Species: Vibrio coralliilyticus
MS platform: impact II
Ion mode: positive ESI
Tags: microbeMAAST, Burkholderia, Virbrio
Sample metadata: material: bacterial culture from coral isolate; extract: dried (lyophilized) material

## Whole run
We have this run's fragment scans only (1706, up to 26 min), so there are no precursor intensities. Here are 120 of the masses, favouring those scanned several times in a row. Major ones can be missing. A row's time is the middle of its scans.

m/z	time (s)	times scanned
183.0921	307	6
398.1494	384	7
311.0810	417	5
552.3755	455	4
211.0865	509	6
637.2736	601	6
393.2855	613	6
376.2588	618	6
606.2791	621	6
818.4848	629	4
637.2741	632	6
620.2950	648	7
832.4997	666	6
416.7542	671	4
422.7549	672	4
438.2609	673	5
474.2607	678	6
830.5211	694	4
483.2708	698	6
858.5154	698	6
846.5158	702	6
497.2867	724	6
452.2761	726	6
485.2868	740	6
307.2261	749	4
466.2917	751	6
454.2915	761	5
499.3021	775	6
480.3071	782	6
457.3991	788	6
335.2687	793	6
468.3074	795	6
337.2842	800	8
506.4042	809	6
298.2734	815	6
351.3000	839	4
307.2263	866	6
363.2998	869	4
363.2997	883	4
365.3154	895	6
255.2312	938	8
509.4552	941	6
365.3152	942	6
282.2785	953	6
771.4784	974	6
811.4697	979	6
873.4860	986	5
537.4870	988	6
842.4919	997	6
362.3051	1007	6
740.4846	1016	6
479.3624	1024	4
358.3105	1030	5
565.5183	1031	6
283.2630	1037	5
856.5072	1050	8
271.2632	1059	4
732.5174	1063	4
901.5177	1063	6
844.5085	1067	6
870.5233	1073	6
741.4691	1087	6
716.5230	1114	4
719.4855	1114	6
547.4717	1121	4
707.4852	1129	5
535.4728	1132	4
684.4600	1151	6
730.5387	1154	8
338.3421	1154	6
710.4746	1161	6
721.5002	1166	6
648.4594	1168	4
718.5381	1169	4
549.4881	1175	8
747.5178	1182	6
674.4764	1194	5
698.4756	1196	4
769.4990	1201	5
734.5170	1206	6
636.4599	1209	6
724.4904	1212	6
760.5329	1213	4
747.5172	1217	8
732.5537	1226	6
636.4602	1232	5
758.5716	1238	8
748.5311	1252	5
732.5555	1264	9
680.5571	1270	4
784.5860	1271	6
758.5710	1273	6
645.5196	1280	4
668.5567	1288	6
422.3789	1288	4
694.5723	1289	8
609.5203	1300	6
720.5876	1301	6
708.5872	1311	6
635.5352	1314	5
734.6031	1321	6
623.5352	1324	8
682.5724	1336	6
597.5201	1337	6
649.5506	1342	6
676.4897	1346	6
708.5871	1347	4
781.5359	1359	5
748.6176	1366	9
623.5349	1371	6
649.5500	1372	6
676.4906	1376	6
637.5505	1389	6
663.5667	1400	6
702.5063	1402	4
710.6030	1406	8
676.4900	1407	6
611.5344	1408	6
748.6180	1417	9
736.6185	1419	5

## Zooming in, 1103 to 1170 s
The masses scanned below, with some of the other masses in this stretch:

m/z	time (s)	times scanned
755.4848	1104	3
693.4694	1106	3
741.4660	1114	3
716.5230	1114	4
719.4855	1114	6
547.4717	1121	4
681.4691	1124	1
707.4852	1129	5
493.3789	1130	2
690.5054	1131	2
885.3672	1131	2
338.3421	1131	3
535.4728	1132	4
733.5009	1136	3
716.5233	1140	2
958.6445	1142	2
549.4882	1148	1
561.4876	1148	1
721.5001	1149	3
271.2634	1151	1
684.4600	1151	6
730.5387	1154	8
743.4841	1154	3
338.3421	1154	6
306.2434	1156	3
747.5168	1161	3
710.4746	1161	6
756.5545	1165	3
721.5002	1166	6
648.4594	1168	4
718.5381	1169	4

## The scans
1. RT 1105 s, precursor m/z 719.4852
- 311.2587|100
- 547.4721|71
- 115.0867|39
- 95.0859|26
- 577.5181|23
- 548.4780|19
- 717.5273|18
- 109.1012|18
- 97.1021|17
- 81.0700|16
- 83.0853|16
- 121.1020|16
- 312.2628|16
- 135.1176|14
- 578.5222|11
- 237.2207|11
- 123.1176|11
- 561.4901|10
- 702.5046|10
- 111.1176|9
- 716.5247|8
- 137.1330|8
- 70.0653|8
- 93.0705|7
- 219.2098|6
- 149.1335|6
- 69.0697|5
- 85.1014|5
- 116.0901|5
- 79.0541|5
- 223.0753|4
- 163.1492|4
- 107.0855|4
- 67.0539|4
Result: Tentative composition C38H72O10P+.

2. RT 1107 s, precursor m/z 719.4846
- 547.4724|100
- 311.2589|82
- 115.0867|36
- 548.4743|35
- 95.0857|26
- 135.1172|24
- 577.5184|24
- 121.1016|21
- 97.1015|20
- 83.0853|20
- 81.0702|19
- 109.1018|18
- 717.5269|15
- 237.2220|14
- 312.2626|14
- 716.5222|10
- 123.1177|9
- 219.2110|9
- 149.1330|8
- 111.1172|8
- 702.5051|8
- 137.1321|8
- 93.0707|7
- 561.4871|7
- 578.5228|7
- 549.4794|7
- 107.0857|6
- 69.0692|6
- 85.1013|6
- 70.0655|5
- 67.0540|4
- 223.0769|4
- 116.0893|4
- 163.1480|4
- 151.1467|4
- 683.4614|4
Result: Fragments: 547.4724 C35H63O4+, 311.2589 C19H35O3+, 135.1172 C10H15+, 95.0857 C7H11+. Tentative composition C38H72O10P+.

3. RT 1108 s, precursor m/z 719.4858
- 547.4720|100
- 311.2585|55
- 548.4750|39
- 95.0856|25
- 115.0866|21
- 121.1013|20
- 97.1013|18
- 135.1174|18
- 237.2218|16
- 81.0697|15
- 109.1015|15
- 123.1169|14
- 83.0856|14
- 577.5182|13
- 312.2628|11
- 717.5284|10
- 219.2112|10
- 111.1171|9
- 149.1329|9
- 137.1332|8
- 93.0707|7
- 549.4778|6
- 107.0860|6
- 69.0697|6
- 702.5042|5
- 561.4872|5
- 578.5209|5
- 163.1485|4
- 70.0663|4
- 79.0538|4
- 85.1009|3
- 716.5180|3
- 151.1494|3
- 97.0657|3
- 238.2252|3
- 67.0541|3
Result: Tentative composition C38H72O10P+.

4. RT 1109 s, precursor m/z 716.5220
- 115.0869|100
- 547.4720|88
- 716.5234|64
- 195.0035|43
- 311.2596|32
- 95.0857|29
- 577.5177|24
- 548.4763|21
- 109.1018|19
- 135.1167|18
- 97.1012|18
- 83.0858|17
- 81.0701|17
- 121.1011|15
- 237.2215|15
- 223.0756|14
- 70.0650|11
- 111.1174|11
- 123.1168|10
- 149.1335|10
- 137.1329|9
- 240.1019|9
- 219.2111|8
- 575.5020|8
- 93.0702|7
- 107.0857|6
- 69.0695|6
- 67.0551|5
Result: Ion formula C39H75NO8P+; adduct and structure open. Class: Glycerophospholipids.

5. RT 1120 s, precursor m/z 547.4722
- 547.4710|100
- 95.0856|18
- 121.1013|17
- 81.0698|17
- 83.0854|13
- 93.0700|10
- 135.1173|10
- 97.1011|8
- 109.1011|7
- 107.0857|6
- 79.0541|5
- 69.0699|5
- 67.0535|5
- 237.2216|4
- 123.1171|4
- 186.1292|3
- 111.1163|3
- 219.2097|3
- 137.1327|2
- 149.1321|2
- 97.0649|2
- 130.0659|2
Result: Fragments: 121.1013 C9H13+, 95.0856 C7H11+. Tentative composition C35H63O4+.

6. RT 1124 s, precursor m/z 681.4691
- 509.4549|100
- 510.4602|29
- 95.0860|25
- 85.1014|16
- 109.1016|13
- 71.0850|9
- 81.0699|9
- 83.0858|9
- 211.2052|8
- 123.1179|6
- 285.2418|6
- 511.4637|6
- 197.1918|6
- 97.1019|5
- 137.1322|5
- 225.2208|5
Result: Peaks explained: 509.4549 C32H61O4+, 95.0860 C7H11+, 85.1014 C6H13+. Ion C35H70O10P+, likely [M+H]+ of C35H69O10P; structure open. Class: Glycerophospholipids.

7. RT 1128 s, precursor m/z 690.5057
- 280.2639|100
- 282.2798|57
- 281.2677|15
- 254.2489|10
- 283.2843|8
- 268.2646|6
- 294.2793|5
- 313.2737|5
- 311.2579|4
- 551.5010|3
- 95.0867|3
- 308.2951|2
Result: Ion formula C37H73NO8P+; adduct and structure open. Class: Glycerophospholipids.

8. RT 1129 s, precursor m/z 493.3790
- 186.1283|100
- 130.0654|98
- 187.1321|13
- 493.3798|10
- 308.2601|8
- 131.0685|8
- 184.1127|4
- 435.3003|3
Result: Tentative composition C32H49N2O2+.

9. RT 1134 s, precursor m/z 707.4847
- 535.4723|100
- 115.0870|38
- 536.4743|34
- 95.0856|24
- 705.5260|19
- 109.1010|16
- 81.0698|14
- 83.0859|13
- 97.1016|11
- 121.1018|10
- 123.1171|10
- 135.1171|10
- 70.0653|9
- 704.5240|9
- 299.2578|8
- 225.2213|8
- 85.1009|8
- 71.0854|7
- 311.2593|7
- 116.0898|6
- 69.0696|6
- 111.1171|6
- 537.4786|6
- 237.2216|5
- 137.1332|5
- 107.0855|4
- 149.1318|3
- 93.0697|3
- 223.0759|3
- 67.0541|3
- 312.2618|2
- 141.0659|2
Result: Ion C37H72O10P+, likely [M+H]+ of C37H71O10P; structure open. Class: Glycerophospholipids.

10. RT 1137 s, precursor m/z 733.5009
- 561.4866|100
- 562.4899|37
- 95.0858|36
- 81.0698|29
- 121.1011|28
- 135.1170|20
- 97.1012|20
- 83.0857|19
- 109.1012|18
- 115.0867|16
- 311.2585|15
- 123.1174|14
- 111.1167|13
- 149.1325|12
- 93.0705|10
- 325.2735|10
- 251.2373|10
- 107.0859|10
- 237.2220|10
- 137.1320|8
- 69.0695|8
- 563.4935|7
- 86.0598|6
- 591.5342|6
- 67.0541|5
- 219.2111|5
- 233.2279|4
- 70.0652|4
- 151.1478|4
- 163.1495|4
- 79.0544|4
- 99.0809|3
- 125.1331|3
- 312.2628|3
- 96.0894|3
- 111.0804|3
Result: Ion C39H74O10P+, likely [M+H]+ of C39H73O10P; structure open. Class: Glycerophospholipids.

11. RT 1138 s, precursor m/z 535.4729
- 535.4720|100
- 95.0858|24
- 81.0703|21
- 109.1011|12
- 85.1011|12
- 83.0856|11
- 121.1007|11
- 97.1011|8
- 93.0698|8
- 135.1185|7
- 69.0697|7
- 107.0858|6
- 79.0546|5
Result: Fragments: 109.1011 C8H13+, 95.0858 C7H11+, 85.1011 C6H13+, 81.0703 C6H9+. Tentative composition C34H63O4+.

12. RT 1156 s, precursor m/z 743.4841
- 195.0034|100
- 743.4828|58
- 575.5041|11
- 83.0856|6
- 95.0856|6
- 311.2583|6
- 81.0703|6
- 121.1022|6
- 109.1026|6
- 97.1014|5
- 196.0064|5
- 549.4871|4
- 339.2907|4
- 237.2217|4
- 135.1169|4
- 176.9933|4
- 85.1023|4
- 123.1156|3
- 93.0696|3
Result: Ion C38H73NaO10P+, likely [M+Na]+ of C38H73O10P; structure open. Class: Glycerophospholipids.

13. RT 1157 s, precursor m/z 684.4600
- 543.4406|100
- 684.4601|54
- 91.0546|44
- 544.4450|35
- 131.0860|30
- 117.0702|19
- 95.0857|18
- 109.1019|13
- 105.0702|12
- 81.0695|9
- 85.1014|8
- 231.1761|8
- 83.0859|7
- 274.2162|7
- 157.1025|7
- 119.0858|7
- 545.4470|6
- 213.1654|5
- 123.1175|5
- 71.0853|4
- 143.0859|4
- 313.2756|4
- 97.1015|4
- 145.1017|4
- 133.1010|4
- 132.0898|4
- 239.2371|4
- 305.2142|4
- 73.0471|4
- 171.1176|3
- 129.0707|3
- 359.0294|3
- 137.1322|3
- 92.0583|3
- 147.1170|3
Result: PE 32:4, C37H66NO8P, [M+H]+; phosphatidylethanolamine by its class-specific fragments. Sum composition; the individual chains are not resolved.

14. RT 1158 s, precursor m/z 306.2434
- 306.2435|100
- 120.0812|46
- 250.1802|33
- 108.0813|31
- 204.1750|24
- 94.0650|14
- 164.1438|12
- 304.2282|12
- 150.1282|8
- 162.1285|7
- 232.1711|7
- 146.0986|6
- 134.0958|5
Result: Fragments: 250.1802 C15H24NO2+, 204.1750 C14H22N+, 164.1438 C11H18N+, 120.0812 C8H10N+, 108.0813 C7H10N+, 94.0650 C6H8N+. Ion formula C19H32NO2+; adduct and structure open.

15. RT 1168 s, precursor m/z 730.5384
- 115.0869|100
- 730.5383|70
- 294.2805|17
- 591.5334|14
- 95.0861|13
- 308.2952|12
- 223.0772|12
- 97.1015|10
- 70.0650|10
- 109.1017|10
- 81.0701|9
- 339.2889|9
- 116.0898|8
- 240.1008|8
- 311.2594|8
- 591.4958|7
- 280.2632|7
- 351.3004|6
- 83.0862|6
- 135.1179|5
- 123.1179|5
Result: Ion formula C40H77NO8P+; adduct and structure open. A better scan would help confirm this.

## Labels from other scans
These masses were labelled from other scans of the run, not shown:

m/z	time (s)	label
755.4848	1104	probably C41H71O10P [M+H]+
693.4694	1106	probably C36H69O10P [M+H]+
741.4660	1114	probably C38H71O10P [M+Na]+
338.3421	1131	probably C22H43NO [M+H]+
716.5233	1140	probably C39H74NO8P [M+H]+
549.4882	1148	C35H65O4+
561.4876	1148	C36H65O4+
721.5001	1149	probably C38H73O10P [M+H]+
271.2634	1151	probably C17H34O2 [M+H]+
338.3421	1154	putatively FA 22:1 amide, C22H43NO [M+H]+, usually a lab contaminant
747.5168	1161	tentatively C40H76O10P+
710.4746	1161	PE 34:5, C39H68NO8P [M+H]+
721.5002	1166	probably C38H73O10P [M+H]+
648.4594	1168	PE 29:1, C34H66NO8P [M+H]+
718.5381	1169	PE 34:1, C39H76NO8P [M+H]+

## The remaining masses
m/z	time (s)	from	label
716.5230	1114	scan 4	C39H75NO8P+
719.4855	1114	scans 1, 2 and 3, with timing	probably [M+H]+ of the molecule that gives 741.4660 (C38H71O10P)
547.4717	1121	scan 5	tentatively C35H63O4+
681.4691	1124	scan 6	probably C35H69O10P [M+H]+
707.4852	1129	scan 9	probably C37H71O10P [M+H]+
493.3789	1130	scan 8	tentatively C32H49N2O2+
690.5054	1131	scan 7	C37H73NO8P+
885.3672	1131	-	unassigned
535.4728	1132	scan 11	tentatively C34H63O4+
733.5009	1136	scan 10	probably C39H73O10P [M+H]+
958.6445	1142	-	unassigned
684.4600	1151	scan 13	PE 32:4, C37H66NO8P [M+H]+
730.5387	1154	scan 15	probably C40H77NO8P+
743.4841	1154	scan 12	probably C38H73O10P [M+Na]+
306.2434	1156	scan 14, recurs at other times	C19H32NO2+ (perhaps background, or a peak's tail)
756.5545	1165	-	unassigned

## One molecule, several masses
- At 1114 s, 2 masses probably come from one molecule, C38H71O10P: 741.4660 [M+Na]+ and 719.4855 [M+H]+.